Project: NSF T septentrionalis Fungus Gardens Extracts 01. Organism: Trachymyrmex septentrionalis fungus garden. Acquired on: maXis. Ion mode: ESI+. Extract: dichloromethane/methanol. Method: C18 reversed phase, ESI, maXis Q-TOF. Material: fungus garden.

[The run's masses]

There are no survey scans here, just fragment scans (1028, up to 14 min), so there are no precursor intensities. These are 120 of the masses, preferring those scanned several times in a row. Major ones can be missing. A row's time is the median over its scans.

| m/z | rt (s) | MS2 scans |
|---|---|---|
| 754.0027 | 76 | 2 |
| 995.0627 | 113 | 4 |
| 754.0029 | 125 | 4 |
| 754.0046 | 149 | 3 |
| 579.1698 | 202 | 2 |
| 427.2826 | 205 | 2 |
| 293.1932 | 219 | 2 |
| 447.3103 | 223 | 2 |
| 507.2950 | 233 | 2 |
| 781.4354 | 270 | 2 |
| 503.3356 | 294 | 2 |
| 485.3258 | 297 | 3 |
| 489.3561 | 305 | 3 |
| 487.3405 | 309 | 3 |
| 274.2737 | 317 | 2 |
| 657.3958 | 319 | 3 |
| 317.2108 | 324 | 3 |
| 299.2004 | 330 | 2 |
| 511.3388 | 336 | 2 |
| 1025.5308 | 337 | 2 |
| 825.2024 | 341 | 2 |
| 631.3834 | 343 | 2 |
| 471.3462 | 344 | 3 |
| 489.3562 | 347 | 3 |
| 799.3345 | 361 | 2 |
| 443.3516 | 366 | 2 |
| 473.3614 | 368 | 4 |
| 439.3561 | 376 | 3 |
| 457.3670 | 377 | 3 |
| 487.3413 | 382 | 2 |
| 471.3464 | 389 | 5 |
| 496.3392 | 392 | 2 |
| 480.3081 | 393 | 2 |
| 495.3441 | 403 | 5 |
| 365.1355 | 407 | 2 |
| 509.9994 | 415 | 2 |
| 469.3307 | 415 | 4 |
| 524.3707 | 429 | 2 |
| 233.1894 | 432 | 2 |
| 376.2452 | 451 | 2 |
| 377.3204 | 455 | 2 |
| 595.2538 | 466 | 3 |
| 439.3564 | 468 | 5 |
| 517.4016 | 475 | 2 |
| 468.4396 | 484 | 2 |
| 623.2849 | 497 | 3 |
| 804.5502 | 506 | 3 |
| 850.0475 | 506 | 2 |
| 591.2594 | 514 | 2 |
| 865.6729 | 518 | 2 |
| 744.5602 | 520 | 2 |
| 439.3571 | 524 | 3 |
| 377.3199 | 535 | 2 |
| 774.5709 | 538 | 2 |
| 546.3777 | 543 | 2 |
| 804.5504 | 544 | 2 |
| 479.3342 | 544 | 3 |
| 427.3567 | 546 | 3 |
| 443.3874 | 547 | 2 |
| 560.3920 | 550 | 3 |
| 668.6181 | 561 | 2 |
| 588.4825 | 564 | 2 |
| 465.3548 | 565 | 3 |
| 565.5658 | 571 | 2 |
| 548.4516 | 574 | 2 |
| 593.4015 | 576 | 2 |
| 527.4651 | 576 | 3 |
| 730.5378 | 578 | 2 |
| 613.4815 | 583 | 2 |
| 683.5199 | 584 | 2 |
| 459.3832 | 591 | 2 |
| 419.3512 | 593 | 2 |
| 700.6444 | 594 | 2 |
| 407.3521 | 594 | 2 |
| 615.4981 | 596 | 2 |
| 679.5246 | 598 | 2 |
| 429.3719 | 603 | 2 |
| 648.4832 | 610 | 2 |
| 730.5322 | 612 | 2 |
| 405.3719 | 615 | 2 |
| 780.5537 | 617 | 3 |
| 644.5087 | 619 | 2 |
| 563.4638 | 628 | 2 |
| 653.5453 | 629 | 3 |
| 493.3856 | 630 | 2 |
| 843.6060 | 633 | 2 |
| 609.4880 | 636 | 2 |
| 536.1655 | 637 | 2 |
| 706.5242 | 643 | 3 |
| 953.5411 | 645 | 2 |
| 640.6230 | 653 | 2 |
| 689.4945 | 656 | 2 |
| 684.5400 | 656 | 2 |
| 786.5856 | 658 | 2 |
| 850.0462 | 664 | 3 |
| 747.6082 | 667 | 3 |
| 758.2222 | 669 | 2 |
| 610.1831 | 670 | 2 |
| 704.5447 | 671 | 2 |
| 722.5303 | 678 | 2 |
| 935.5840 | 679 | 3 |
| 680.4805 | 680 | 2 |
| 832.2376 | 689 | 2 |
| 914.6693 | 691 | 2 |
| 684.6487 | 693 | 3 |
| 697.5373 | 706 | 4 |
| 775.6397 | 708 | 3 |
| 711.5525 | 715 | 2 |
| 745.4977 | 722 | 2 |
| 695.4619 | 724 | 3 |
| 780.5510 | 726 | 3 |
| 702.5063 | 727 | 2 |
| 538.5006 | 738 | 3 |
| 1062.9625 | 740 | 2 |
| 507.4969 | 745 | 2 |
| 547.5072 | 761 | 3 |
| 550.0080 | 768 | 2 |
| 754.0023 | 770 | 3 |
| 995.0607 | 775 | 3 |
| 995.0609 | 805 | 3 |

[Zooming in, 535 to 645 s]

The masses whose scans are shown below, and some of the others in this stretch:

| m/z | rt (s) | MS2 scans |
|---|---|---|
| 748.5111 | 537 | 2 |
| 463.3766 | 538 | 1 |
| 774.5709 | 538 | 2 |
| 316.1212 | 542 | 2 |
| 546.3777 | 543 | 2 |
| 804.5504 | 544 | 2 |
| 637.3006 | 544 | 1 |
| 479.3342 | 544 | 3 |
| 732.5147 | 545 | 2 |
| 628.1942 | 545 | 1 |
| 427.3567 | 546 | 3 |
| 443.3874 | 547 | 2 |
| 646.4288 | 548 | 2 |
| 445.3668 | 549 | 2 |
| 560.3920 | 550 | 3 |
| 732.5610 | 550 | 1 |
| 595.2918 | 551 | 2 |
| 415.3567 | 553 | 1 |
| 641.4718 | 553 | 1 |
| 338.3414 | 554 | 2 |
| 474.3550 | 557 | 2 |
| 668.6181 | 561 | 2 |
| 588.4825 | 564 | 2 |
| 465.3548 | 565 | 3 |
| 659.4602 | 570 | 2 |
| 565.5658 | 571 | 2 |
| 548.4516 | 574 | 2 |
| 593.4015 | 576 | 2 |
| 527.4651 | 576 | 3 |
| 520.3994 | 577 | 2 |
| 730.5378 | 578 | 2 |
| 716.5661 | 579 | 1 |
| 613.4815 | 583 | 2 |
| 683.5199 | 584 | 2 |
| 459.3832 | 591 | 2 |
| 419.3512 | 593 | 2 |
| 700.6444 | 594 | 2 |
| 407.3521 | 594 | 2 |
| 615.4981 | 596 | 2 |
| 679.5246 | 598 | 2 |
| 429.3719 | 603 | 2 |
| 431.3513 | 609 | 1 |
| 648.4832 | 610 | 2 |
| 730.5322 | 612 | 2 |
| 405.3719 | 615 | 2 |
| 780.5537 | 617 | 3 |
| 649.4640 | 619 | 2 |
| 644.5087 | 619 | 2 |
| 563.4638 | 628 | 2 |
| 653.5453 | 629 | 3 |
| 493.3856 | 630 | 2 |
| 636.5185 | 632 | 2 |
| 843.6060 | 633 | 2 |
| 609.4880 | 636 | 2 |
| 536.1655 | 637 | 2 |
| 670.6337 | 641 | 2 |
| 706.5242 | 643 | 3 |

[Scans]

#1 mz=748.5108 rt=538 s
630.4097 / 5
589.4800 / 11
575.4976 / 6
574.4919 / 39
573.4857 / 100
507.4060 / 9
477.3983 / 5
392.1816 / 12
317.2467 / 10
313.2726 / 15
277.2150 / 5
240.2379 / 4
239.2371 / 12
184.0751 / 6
Ion C39H75NO10P+, likely [M+H]+ of C39H74NO10P; structure open. Likely class: Glycerophospholipids.
Peak formulas, by exact mass:
  m/z 630.4097 C33H61NO8P+
  m/z 589.4800 C37H65O5+
  m/z 573.4857 C37H65O4+
  m/z 507.4060 C31H55O5+
  m/z 392.1816 C17H31NO7P+
  m/z 317.2467 C21H33O2+
  m/z 313.2726 C19H37O3+
  m/z 277.2150 C18H29O2+
  m/z 239.2371 C16H31O+
  m/z 184.0751 C12H10NO+

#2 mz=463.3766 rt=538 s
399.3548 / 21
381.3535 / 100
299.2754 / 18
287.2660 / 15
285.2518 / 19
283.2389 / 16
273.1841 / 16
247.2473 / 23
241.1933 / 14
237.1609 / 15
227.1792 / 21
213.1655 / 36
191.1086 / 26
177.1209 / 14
Best ion formula, uncertain: C29H51O4+. This scan alone may not settle the call. Some main peaks are unassigned, so the spectrum may be mixed.

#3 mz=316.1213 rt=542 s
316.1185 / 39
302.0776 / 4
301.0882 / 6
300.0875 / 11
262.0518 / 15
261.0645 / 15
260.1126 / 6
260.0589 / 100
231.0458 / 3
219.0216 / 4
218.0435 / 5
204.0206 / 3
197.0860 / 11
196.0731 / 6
[M+H]+ of C17H18ClN3O; best candidate, uncertain: Bumetrizole, Cc1cc(-n2nc3ccc(Cl)cc3n2)c(O)c(C(C)(C)C)c1. This scan alone may not settle the call.
Peak formulas, by exact mass:
  m/z 316.1185 precursor
  m/z 260.0589 C13H11ClN3O+ (C4H8 lost)
Possible structures for C17H18ClN3O [M+H]+ (probability):
  Bumetrizole, Cc1cc(-n2nc3ccc(Cl)cc3n2)c(O)c(C(C)(C)C)c1 (58%)
  something else (42%)

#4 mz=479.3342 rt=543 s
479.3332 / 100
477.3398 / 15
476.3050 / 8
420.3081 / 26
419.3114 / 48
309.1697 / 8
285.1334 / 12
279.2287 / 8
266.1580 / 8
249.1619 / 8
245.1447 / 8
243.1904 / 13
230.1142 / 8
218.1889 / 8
Best ion formula, uncertain: C26H48NaO6+.

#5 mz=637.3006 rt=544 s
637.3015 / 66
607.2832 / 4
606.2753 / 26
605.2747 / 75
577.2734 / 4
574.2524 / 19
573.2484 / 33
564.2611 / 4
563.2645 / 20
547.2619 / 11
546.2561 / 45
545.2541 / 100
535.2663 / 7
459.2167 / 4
Ion C37H41N4O6+, likely [M+H]+ of C37H40N4O6; structure open. Likely class: Tetrapyrroles and derivatives.
Peak formulas, by exact mass:
  m/z 637.3015 precursor
  m/z 605.2747 C36H37N4O5+ (CH4O lost)
  m/z 573.2484 C35H33N4O4+
  m/z 563.2645 C34H35N4O4+ (C3H6O2 lost)
  m/z 545.2541 C34H33N4O3+ (C3H8O3 lost)
Possible structures for C37H40N4O6 [M+H]+ (probability):
  C=Cc1c(C)c2cc3[nH]c(cc4nc(c(CC(=O)OC)c5nc(cc1[nH]2)C(C)=C5C(=O)OC)C(CCC(=O)OC)C4C)c(C)c3C=C (33%)
  C=Cc1cc2cc3[nH]c(cc4nc(cc5nc(cc1[nH]2)C(C)=C5CCC(=O)OC)C(CCC(=O)OC)=C4C)c(C)c3CCC(=O)OC (3%)
  something else (64%)

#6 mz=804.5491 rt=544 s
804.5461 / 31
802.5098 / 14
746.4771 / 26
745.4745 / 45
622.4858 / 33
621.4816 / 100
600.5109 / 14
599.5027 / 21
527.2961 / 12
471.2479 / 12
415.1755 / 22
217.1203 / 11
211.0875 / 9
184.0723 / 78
Ion C44H80NNaO8P+, likely [M+Na]+ of C44H80NO8P; structure open. Likely class: Glycerophospholipids.
Peak formulas, by exact mass:
  m/z 804.5461 precursor
  m/z 745.4745 C41H71NaO8P+ (C3H9N lost)
  m/z 217.1203 C12H18NaO2+

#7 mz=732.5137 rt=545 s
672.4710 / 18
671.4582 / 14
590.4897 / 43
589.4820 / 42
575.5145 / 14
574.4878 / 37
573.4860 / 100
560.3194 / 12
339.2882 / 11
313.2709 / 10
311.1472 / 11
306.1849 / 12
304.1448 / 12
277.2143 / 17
Best ion formula, uncertain: C39H75NO9P+. This scan alone may not settle the call.
Peak formulas, by exact mass:
  m/z 672.4710 C37H69O8P+•
  m/z 590.4897 C33H69NO5P+
  m/z 589.4820 C37H65O5+
  m/z 575.5145 C34H72O4P+
  m/z 573.4860 C37H65O4+
  m/z 339.2882 C21H39O3+
  m/z 311.1472 C16H23O6+
  m/z 306.1849 C21H24NO+

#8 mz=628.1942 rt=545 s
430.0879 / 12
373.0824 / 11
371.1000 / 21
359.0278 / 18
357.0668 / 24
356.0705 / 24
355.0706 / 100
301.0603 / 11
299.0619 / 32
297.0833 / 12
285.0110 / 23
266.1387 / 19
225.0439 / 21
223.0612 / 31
Reads as siloxane background ion.

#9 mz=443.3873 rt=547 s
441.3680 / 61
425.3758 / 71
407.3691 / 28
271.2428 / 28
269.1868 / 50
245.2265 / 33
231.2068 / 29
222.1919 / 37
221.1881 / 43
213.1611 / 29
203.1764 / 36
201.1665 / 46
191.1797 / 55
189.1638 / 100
The ion is C30H51O2+.

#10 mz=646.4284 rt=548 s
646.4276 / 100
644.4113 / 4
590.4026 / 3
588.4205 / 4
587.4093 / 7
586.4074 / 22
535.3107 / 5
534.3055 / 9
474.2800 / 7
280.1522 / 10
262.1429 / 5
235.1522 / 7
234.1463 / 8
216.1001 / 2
Best ion formula, uncertain: C35H61NNaO8+. This scan alone may not settle the call.
Peak formulas, by exact mass:
  m/z 646.4276 precursor
  m/z 588.4205 C33H59NNaO6+ (C2H2O2 lost)
  m/z 586.4074 C33H57NNaO6+ (C2H4O2 lost)
  m/z 535.3107 C27H46NNaO8+•
  m/z 534.3055 C27H45NNaO8+
  m/z 474.2800 C25H41NNaO6+
  m/z 280.1522 C13H23NNaO4+
  m/z 262.1429 C15H20NO3+
  m/z 234.1463 C12H21NNaO2+
  m/z 216.1001 C11H15NNaO2+

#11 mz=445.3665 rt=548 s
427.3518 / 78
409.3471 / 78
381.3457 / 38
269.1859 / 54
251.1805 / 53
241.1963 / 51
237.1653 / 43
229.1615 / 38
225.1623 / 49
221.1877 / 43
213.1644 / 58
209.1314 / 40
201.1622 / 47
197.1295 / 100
Best ion formula, uncertain: C29H49O3+.

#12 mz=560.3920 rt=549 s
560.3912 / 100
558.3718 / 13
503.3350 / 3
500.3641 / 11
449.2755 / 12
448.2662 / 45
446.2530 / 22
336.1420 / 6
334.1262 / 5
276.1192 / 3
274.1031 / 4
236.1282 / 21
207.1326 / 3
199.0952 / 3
Ion C31H55NNaO6+, likely [M+Na]+ of C31H55NO6; structure open. This scan alone may not settle the call.
Peak formulas, by exact mass:
  m/z 560.3912 precursor
  m/z 503.3350 C28H48NaO6+ (C3H7N lost)
  m/z 449.2755 C23H40NNaO6+•
  m/z 448.2662 C23H39NNaO6+
  m/z 446.2530 C23H37NNaO6+
  m/z 336.1420 C15H23NNaO6+
  m/z 334.1262 C15H21NNaO6+
  m/z 276.1192 C13H19NNaO4+
  m/z 236.1282 C13H18NO3+

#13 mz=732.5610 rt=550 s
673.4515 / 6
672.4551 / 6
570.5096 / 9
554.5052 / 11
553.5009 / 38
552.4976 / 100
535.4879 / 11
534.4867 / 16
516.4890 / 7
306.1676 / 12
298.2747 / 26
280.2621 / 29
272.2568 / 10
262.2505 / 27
Ion C40H78NO10+, likely [M+H]+ of C40H77NO10; structure open. Likely class: Sphingolipids.
Peak formulas, by exact mass:
  m/z 570.5096 C34H68NO5+
  m/z 552.4976 C34H66NO4+
  m/z 535.4879 C38H63O+
  m/z 534.4867 C34H64NO3+
  m/z 298.2747 C18H36NO2+
  m/z 280.2621 C18H34NO+
  m/z 272.2568 C16H34NO2+

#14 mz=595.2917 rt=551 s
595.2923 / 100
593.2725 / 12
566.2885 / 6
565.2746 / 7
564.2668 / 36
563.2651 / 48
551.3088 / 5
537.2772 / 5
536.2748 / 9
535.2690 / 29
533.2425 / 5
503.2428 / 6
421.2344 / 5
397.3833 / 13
Best ion formula, uncertain: C35H39N4O5+. Likely class: Tetrapyrroles and derivatives.
Peak formulas, by exact mass:
  m/z 595.2923 precursor
  m/z 566.2885 C34H38N4O4+•
  m/z 563.2651 C34H35N4O4+ (CH4O lost)
  m/z 535.2690 C33H35N4O3+ (C2H4O2 lost)
  m/z 533.2425 C34H33N2O4+ (CH6N2O lost)
  m/z 503.2428 C32H31N4O2+ (C3H8O3 lost)
  m/z 421.2344 C25H31N3O3+•

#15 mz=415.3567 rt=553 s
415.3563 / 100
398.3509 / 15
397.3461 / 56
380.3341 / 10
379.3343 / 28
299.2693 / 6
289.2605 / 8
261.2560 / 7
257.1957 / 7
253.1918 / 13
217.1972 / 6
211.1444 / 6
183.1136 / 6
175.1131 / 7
Ion C28H47O2+, likely [M+H]+ of C28H46O2; structure open.

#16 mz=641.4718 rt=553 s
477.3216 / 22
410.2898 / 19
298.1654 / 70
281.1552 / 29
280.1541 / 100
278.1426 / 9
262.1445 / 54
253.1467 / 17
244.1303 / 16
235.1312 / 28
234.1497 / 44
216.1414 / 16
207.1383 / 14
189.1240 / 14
Best ion formula, uncertain: C35H65N2O8+.
Peak formulas, by exact mass:
  m/z 410.2898 C23H40NO5+
  m/z 298.1654 C15H24NO5+
  m/z 280.1541 C15H22NO4+
  m/z 262.1445 C15H20NO3+
  m/z 253.1467 C17H19NO+•
  m/z 234.1497 C14H20NO2+
  m/z 207.1383 C13H19O2+
  m/z 189.1240 C8H17N2O3+

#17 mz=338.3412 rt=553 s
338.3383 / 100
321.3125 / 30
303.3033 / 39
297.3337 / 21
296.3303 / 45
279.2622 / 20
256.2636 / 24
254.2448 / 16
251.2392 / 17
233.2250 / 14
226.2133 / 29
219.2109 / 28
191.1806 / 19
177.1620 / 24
Precursor loses H2O + NH3 to 303.3033, C2H2O to 296.3303. No formula scored well. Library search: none.

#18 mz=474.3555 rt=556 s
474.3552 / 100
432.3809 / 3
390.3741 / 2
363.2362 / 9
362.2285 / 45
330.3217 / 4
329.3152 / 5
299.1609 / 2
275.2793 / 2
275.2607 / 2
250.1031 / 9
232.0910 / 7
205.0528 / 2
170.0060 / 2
Best ion formula, uncertain: C29H48NO4+. This scan alone may not settle the call.

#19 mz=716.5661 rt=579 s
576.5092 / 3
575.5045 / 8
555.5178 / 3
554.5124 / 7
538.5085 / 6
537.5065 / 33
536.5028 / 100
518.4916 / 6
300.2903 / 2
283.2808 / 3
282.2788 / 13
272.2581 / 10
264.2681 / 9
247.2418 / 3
Ion C40H78NO9+, likely [M+H]+ of C40H77NO9; structure open. Likely class: Sphingolipids.
Peak formulas, by exact mass:
  m/z 575.5045 C37H67O4+
  m/z 554.5124 C34H68NO4+
  m/z 536.5028 C34H66NO3+
  m/z 518.4916 C34H64NO2+
  m/z 282.2788 C18H36NO+
  m/z 272.2581 C16H34NO2+
  m/z 264.2681 C18H34N+

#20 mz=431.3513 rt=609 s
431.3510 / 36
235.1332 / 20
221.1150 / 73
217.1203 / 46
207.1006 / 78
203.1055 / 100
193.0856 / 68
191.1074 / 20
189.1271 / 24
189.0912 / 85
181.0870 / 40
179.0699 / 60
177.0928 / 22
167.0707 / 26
The ion is C28H47O3+.
Peak formulas, by exact mass:
  m/z 431.3510 precursor
  m/z 235.1332 C14H19O3+
  m/z 207.1006 C12H15O3+
  m/z 203.1055 C13H15O2+
  m/z 193.0856 C11H13O3+
  m/z 191.1074 C12H15O2+
  m/z 189.1271 C13H17O+
  m/z 189.0912 C12H13O2+
  m/z 179.0699 C10H11O3+
  m/z 167.0707 C9H11O3+

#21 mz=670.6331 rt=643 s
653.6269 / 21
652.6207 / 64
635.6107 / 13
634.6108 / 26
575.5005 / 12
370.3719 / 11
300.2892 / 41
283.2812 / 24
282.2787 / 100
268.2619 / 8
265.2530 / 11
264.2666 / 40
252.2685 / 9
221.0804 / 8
Ion C41H84NO5+, likely [M+H]+ of C41H83NO5; structure open.
Peak formulas, by exact mass:
  m/z 652.6207 C41H82NO4+ (H2O lost)
  m/z 634.6108 C41H80NO3+ (2 H2O lost)
  m/z 300.2892 C18H38NO2+
  m/z 282.2787 C18H36NO+
  m/z 265.2530 C18H33O+
  m/z 252.2685 C17H34N+

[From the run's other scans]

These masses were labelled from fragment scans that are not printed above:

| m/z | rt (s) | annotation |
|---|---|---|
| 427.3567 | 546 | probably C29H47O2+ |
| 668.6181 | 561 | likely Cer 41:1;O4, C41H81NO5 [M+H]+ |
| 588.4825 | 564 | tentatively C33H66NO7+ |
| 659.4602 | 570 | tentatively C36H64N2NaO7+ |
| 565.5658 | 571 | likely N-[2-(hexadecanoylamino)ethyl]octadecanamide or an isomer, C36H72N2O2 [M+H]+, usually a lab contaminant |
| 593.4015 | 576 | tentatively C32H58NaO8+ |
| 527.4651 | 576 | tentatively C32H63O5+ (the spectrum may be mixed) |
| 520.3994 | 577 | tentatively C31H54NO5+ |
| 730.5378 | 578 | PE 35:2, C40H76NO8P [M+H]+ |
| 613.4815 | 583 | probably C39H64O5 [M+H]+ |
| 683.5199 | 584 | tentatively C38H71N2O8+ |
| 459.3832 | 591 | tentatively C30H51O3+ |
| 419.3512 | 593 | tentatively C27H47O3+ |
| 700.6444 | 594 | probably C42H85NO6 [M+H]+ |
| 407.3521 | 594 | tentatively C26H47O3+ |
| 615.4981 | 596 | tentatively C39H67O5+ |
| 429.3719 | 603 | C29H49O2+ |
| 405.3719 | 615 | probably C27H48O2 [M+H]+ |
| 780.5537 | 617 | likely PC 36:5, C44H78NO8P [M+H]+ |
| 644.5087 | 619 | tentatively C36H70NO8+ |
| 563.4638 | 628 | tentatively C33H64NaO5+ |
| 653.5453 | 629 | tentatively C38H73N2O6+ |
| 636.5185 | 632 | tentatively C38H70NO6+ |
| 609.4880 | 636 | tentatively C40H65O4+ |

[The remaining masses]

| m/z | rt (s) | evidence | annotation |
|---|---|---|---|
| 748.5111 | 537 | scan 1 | probably C39H74NO10P [M+H]+ |
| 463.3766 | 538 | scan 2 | tentatively C29H51O4+ (the spectrum may be mixed) |
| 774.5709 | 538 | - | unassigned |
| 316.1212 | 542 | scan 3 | tentatively Bumetrizole, C17H18ClN3O [M+H]+, usually a lab contaminant |
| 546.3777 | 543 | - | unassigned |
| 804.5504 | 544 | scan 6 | probably C44H80NO8P [M+Na]+ |
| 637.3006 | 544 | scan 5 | probably C37H40N4O6 [M+H]+ |
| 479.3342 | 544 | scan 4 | tentatively C26H48NaO6+ |
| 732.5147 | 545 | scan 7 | tentatively C39H75NO9P+ |
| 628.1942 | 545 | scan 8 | probably a siloxane background ion |
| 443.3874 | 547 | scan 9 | probably C30H51O2+ |
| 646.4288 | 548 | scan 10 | tentatively C35H61NNaO8+ |
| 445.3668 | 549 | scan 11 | tentatively C29H49O3+ |
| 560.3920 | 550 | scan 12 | probably C31H55NO6 [M+Na]+ |
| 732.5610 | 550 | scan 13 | probably C40H77NO10 [M+H]+ |
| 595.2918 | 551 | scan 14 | tentatively C35H39N4O5+ |
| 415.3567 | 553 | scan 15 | probably C28H46O2 [M+H]+ |
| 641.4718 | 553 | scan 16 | tentatively C35H65N2O8+ |
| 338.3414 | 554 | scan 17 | unassigned |
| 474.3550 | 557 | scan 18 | tentatively C29H48NO4+ |
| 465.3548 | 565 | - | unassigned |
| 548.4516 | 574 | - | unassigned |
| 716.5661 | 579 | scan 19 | probably C40H77NO9 [M+H]+ |
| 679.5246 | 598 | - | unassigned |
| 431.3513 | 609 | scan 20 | C28H47O3+ |
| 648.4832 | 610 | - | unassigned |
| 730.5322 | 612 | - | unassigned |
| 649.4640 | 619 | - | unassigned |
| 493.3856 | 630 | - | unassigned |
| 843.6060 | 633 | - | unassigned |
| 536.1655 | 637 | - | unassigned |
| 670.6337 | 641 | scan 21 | probably C41H83NO5 [M+H]+ |
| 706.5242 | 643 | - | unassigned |